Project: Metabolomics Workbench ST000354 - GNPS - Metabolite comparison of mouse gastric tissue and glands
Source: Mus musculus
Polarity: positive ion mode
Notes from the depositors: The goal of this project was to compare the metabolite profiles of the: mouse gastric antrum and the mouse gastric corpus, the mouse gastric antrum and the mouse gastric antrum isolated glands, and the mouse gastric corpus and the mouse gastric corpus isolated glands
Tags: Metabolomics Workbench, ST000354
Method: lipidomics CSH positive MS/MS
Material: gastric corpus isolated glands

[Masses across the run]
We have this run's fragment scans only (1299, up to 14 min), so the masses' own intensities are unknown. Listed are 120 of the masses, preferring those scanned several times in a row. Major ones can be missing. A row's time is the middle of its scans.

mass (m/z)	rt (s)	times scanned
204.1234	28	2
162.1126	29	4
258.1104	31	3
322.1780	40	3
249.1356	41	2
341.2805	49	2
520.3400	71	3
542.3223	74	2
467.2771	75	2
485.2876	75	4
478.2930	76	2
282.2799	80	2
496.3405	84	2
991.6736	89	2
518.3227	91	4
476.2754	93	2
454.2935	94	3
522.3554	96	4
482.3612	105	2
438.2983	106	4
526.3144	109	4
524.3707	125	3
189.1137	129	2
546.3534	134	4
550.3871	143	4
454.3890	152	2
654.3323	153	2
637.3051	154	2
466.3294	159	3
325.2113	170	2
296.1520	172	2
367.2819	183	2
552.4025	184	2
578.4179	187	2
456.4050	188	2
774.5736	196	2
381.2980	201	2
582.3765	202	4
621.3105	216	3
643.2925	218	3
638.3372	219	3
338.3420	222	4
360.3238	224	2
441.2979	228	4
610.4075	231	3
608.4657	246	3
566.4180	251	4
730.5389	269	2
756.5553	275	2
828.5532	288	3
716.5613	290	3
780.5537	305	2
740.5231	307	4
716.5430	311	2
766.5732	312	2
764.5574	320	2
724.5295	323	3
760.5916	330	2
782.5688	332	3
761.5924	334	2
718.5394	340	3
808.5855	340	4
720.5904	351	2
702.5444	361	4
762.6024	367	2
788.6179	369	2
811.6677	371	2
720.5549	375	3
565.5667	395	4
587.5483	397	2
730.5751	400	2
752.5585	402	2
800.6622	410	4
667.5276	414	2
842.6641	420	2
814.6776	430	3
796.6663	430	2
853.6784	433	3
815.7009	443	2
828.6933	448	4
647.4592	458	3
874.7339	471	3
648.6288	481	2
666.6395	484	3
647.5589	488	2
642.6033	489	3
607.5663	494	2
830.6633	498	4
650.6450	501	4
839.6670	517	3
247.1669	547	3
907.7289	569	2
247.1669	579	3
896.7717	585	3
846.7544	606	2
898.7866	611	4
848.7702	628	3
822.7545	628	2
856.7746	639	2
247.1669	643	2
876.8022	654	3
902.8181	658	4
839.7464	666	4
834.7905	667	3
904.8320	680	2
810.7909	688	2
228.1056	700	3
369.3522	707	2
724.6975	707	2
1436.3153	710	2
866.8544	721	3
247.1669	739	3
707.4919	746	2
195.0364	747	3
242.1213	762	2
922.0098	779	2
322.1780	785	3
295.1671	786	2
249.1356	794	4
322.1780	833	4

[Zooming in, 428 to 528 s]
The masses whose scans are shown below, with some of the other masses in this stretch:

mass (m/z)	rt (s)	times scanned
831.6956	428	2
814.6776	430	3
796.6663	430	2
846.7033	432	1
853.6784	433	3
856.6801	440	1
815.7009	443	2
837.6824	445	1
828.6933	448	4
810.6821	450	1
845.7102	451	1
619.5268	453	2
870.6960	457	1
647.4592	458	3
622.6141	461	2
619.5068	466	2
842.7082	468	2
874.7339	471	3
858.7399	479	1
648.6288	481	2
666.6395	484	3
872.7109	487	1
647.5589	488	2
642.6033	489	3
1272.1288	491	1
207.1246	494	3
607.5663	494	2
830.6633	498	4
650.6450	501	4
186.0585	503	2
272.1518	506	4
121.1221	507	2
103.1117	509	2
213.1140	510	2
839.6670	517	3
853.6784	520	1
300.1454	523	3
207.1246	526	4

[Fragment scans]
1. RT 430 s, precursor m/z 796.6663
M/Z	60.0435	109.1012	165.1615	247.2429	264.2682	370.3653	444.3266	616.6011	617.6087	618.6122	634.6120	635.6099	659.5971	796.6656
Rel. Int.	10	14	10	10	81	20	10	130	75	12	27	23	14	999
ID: Level 3: HexCer 18:1;O2/23:1 | C47H89NO8 | [M+H]+.
Peaks:
- m/z 60.0435 C2H6NO+
- m/z 109.1012 C8H13+
- m/z 264.2682 C18H34N+
- m/z 616.6011 C41H78NO2+
- m/z 634.6120 C41H80NO3+
- m/z 635.6099 C45H79O+
- m/z 659.5971 C43H79O4+
- m/z 796.6656 C47H90NO8+ precursor

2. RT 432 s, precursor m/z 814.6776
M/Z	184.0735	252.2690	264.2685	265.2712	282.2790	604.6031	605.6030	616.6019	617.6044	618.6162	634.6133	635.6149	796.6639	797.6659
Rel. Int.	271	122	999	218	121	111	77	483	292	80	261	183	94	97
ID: C47H92NO9+; most likely C47H91NO9 as [M+H]+. No structure assigned.
Peaks:
- m/z 252.2690 C17H34N+
- m/z 264.2685 C18H34N+
- m/z 282.2790 C18H36NO+
- m/z 604.6031 C40H78NO2+
- m/z 605.6030 C44H77+
- m/z 616.6019 C41H78NO2+
- m/z 618.6162 C41H80NO2+
- m/z 634.6133 C41H80NO3+
- m/z 796.6639 C47H90NO8+ (loss of H2O)

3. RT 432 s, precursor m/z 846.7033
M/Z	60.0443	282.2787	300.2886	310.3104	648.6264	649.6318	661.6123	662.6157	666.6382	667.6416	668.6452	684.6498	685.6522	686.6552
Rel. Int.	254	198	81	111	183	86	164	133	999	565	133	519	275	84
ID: C48H96NO10+; most likely C48H95NO10 as [M+H]+. No structure assigned. Likely class: Sphingolipids.
Peaks:
- m/z 60.0443 C2H6NO+
- m/z 282.2787 C18H36NO+
- m/z 300.2886 C18H38NO2+
- m/z 310.3104 C20H40NO+
- m/z 648.6264 C42H82NO3+
- m/z 666.6382 C42H84NO4+
- m/z 684.6498 C42H86NO5+

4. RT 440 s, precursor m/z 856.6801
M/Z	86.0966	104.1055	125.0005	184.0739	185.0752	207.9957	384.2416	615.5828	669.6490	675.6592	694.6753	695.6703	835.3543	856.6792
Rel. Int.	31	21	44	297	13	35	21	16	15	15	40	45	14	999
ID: The ion is C49H95NO8P+. Likely class: Glycerophospholipids.
Peaks:
- m/z 86.0966 C5H12N+
- m/z 125.0005 C2H6O4P+
- m/z 184.0739 C5H15NO4P+
- m/z 615.5828 C38H80O3P+
- m/z 695.6703 C48H87O2+
- m/z 856.6792 C49H95NO8P+ precursor

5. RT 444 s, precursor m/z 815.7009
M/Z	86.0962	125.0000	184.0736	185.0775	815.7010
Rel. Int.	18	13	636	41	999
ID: C47H96N2O6P+; most likely C47H95N2O6P as [M+H]+. No structure assigned. Likely class: Sphingolipids.
Peaks:
- m/z 184.0736 C5H15NO4P+
- m/z 815.7010 C47H96N2O6P+ precursor

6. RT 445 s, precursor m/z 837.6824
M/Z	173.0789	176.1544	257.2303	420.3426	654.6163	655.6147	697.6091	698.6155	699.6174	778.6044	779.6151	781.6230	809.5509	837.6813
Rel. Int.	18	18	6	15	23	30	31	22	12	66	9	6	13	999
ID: Comes out with scan 5, and together they fit one molecule, C47H95N2O6P, as [M+H]+ there and [M+Na]+ here. The ion is then C47H95N2NaO6P+.

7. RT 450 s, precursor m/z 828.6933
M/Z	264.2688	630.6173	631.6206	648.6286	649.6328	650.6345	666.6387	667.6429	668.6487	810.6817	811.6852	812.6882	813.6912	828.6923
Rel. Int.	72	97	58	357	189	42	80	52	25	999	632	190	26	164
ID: [M+H]+ of HexCer 42:1;O3, C48H93NO9.
Peaks:
- m/z 264.2688 C18H34N+
- m/z 630.6173 C42H80NO2+
- m/z 648.6286 C42H82NO3+
- m/z 666.6387 C42H84NO4+
- m/z 810.6817 C48H92NO8+ (loss of H2O)
- m/z 828.6923 C48H94NO9+ precursor

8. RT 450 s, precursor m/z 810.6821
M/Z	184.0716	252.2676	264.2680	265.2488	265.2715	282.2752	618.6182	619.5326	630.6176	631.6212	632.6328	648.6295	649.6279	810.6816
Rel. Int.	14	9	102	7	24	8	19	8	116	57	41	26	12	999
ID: Appears at about the same time as scan 7, and the two masses fit one molecule, C48H93NO9, as [M+H]+ there and [M+H-H2O]+ here. From this scan alone: Fragments are those of a hexosylceramide. Mass fits HexCer 18:1;O2/24:1, C48H91NO8, as [M+H]+.
Peaks:
- m/z 252.2676 C17H34N+
- m/z 264.2680 C18H34N+
- m/z 618.6182 C41H80NO2+
- m/z 630.6176 C42H80NO2+
- m/z 632.6328 C42H82NO2+
- m/z 648.6295 C42H82NO3+
- m/z 649.6279 C46H81O+
- m/z 810.6816 C48H92NO8+ precursor

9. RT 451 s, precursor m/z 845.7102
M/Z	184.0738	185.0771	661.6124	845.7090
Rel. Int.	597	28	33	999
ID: The ion is C48H98N2O7P+. A better scan would help confirm this.
Peaks:
- m/z 184.0738 C5H15NO4P+
- m/z 661.6124 C43H81O4+
- m/z 845.7090 C48H98N2O7P+ precursor

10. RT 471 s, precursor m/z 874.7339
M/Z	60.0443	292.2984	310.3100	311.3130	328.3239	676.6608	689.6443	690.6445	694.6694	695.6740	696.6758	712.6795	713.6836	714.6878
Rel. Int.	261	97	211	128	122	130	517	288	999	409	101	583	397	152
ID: C50H100NO10+; most likely C50H99NO10 as [M+H]+. No structure assigned.
Peaks:
- m/z 60.0443 C2H6NO+
- m/z 310.3100 C20H40NO+
- m/z 676.6608 C44H86NO3+
- m/z 694.6694 C44H88NO4+
- m/z 712.6795 C44H90NO5+

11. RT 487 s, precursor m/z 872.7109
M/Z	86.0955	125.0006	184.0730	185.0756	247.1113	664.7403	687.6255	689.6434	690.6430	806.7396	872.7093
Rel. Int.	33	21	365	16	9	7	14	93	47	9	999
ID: phosphatidylcholine; PC 42:1; C50H98NO8P; [M+H]+.
Peaks:
- m/z 86.0955 C5H12N+
- m/z 125.0006 C2H6O4P+
- m/z 184.0730 C5H15NO4P+
- m/z 689.6434 C45H85O4+
- m/z 872.7093 C50H99NO8P+ precursor

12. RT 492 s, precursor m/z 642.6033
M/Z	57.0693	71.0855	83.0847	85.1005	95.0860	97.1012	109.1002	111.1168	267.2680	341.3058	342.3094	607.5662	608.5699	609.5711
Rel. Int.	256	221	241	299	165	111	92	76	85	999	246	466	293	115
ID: Level 3: DG 18:0_18:0 | C39H76O5 | [M+NH4]+. The spectrum gives chain length, not branching or attachment site.
Peaks:
- m/z 57.0693 C4H9+
- m/z 71.0855 C5H11+
- m/z 83.0847 C6H11+
- m/z 85.1005 C6H13+
- m/z 95.0860 C7H11+
- m/z 97.1012 C7H13+
- m/z 109.1002 C8H13+
- m/z 111.1168 C8H15+
- m/z 267.2680 C18H35O+
- m/z 341.3058 C21H41O3+
- m/z 607.5662 C39H75O4+ (loss of H2O + NH3)

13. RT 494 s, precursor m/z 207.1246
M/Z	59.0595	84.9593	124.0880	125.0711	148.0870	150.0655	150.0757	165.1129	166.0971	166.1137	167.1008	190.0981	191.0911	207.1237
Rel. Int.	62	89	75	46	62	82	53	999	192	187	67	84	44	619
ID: C10H15N4O+; most likely C10H14N4O as [M+H]+. No structure assigned.
Peaks:
- m/z 59.0595 C2H7N2+
- m/z 125.0711 C6H9N2O+ (loss of C4H6N2)
- m/z 148.0870 C8H10N3+ (loss of C2H5NO)
- m/z 150.0655 C7H8N3O+ (loss of C3H7N)
- m/z 165.1129 C8H13N4+ (loss of C2H2O)
- m/z 166.0971 C8H12N3O+ (loss of C2H3N)
- m/z 190.0981 C10H12N3O+ (loss of NH3)
- m/z 207.1237 C10H15N4O+ precursor

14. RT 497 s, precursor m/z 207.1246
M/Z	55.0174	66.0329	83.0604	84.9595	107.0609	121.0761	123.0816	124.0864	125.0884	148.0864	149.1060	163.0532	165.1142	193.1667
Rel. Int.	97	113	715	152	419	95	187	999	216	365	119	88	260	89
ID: Ion formula probably C10H15N4O+.
Peaks:
- m/z 55.0174 C3H3O+
- m/z 66.0329 C4H4N+
- m/z 83.0604 C4H7N2+
- m/z 107.0609 C6H7N2+
- m/z 121.0761 C7H9N2+ (loss of C3H6N2O)
- m/z 124.0864 C6H10N3+ (loss of C4H5NO)
- m/z 148.0864 C8H10N3+ (loss of C2H5NO)
- m/z 165.1142 C8H13N4+ (loss of C2H2O)

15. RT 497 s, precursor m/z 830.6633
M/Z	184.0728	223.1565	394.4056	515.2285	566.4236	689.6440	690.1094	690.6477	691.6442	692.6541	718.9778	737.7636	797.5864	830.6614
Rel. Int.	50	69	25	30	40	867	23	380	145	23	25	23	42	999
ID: The ion is C47H93NO8P+. Likely class: Glycerophospholipids.
Peaks:
- m/z 184.0728 C5H15NO4P+
- m/z 689.6440 C45H85O4+
- m/z 830.6614 C47H93NO8P+ precursor

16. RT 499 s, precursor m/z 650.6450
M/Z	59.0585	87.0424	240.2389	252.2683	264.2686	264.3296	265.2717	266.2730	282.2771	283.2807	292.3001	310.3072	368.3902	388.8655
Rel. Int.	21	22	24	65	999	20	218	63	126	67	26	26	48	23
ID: [M+H]+ of Cer 18:1;O2/24:0, C42H83NO3 (rule-based lipid annotation).
Peaks:
- m/z 252.2683 C17H34N+
- m/z 264.2686 C18H34N+

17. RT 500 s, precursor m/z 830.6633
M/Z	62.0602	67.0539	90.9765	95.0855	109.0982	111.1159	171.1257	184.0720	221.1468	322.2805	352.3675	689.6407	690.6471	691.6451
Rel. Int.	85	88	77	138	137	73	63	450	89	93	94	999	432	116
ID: The ion is C47H93NO8P+.

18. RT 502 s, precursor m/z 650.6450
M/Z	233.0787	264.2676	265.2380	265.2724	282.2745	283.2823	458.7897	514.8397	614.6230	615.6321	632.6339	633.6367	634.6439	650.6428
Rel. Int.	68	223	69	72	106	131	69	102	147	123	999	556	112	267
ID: C42H84NO3+; most likely C42H83NO3 as [M+H]+. No structure assigned. Likely class: Sphingolipids.
Peaks:
- m/z 264.2676 C18H34N+
- m/z 614.6230 C42H80NO+ (loss of 2 H2O)
- m/z 632.6339 C42H82NO2+ (loss of H2O)
- m/z 650.6428 C42H84NO3+ precursor

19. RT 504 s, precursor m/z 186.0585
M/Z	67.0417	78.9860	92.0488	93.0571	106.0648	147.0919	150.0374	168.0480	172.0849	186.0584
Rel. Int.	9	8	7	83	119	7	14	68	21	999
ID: C8H12NO2S+; most likely C8H11NO2S as [M+H]+. No structure assigned. Likely class: Pyridines and derivatives. A better scan would help confirm this.
Peaks:
- m/z 92.0488 C6H6N+ (loss of C2H6O2S)
- m/z 93.0571 C6H7N+•
- m/z 106.0648 C7H8N+ (loss of CH4O2S)
- m/z 150.0374 C8H8NS+ (loss of 2 H2O)
- m/z 168.0480 C8H10NOS+ (loss of H2O)
- m/z 186.0584 C8H12NO2S+ precursor

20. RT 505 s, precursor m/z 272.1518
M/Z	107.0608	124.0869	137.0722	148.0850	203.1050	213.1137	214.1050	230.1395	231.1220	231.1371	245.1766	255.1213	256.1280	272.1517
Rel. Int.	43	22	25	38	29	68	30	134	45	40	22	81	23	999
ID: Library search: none. No confident formula. Low-mass fragments fit 124.0869 C6H10N3+, 107.0608 C6H7N2+.

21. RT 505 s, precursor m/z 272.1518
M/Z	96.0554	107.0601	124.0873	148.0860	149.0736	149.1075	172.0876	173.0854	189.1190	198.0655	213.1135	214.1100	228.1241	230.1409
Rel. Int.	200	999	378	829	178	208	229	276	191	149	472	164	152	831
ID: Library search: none. No confident formula. Losses from the precursor: C2H2O to 230.1409. Low-mass fragments fit 149.1075 C9H13N2+, 107.0601 C6H7N2+, 96.0554 C4H6N3+.

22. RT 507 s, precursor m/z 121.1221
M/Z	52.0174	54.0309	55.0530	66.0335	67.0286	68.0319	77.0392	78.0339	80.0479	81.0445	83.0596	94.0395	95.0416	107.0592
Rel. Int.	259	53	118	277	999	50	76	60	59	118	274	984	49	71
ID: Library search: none. No confident formula.

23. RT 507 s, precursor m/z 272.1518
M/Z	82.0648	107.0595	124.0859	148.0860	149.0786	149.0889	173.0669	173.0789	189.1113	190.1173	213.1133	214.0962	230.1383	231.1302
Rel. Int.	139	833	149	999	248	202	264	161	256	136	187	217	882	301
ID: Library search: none. No confident formula. Low-mass fragments fit 82.0648 C5H8N+.

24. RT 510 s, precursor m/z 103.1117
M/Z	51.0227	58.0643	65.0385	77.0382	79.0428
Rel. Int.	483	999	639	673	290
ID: Ion formula probably C6H15O+. A better scan would help confirm this. Much of the strong signal is not assigned to this ion.

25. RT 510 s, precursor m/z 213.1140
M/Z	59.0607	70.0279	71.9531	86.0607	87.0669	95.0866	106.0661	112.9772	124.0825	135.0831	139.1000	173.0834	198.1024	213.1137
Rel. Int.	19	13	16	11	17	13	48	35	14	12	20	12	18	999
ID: The ion is C12H13N4+. This ion alone may not settle the call.

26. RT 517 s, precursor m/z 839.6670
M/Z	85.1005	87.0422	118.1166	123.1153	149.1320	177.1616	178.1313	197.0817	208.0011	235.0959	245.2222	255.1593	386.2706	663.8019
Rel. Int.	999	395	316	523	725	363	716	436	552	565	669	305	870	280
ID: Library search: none. No confident formula. Low-mass fragments fit 149.1320 C11H17+.

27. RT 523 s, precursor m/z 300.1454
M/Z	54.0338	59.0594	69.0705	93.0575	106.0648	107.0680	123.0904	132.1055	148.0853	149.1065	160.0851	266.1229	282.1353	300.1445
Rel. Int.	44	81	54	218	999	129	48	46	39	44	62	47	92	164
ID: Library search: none. Tentative formulas, best first: C14H22NO6+ 0.35. Low-mass fragments fit 106.0648 C7H8N+.

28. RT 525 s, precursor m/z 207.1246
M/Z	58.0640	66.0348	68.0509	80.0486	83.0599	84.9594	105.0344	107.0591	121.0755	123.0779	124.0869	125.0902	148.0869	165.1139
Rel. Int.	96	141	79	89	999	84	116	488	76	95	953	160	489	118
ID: C10H15N4O+; most likely C10H14N4O as [M+H]+. No structure assigned. A better scan would help confirm this.
Peaks:
- m/z 80.0486 C5H6N+
- m/z 83.0599 C4H7N2+
- m/z 105.0344 C7H5O+
- m/z 121.0755 C7H9N2+ (loss of C3H6N2O)
- m/z 124.0869 C6H10N3+ (loss of C4H5NO)
- m/z 148.0869 C8H10N3+ (loss of C2H5NO)
- m/z 165.1139 C8H13N4+ (loss of C2H2O)

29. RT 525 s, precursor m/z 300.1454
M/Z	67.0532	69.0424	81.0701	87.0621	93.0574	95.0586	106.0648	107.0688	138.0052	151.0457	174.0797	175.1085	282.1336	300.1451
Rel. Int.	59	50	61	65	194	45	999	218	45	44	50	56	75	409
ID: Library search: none. Tentative formulas, best first: C14H22NO6+ 0.50. Low-mass fragments fit 106.0648 C7H8N+, 81.0701 C6H9+.

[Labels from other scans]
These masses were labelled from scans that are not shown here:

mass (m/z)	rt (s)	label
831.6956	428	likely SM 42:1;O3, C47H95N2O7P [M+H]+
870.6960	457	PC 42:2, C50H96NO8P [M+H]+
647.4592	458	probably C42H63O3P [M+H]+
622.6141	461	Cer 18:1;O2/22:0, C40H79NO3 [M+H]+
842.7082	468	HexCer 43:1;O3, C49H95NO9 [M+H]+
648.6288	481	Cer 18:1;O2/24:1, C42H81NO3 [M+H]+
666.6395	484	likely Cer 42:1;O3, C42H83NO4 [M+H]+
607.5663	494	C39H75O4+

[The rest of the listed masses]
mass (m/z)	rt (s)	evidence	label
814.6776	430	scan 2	probably C47H91NO9 [M+H]+
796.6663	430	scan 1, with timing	HexCer 18:1;O2/23:1, C47H89NO8 [M+H]+, though it may just be [M+H-H2O]+ of the molecule that gives 814.6776 (C47H91NO9)
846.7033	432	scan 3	probably C48H95NO10 [M+H]+
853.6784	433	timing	probably [M+Na]+ of the molecule that gives 831.6956 (likely SM 42:1;O3)
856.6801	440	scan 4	C49H95NO8P+
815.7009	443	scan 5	probably C47H95N2O6P [M+H]+
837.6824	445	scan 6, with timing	probably [M+Na]+ of the molecule that gives 815.7009 (C47H95N2O6P)
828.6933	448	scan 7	HexCer 42:1;O3, C48H93NO9 [M+H]+
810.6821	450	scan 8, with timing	HexCer 18:1;O2/24:1, C48H91NO8 [M+H]+, though it may just be [M+H-H2O]+ of the molecule that gives 828.6933 (HexCer 42:1;O3)
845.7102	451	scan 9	probably C48H98N2O7P+
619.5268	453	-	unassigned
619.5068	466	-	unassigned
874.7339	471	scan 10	probably C50H99NO10 [M+H]+
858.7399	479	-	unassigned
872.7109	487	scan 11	PC 42:1, C50H98NO8P [M+H]+
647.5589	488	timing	probably [M+Na]+ of the molecule that gives 642.6033 (DG 18:0_18:0)
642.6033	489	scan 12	DG 18:0_18:0, C39H76O5 [M+NH4]+
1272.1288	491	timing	probably [2M+Na]+ of the molecule that gives 642.6033 (DG 18:0_18:0)
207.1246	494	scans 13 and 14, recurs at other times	probably C10H14N4O [M+H]+ (perhaps background, or a peak's tail)
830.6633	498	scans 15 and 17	C47H93NO8P+
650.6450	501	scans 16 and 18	Cer 18:1;O2/24:0, C42H83NO3 [M+H]+
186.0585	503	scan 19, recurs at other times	probably C8H11NO2S [M+H]+ (perhaps background, or a peak's tail)
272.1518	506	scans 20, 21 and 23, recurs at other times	unassigned (perhaps background, or a peak's tail)
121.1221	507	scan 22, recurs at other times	unassigned (perhaps background, or a peak's tail)
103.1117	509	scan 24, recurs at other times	tentatively C6H15O+ (the spectrum may be mixed) (perhaps background, or a peak's tail)
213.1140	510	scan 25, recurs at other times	probably C12H13N4+ (perhaps background, or a peak's tail)
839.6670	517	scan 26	unassigned
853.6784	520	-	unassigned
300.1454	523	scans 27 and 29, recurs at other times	unassigned (perhaps background, or a peak's tail)
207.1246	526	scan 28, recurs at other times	probably C10H14N4O [M+H]+ (perhaps background, or a peak's tail)

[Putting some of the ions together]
- At 428 s, 2 masses probably come from one molecule, likely SM 42:1;O3 (C47H95N2O7P): 831.6956 [M+H]+ and 853.6784 [M+Na]+.
- At 443 s, 2 masses probably come from one molecule, C47H95N2O6P: 815.7009 [M+H]+ and 837.6824 [M+Na]+.
- At 489 s, 3 masses probably come from one molecule, DG 18:0_18:0 (C39H76O5): 642.6033 [M+NH4]+, 647.5589 [M+Na]+ and 1272.1288 [2M+Na]+.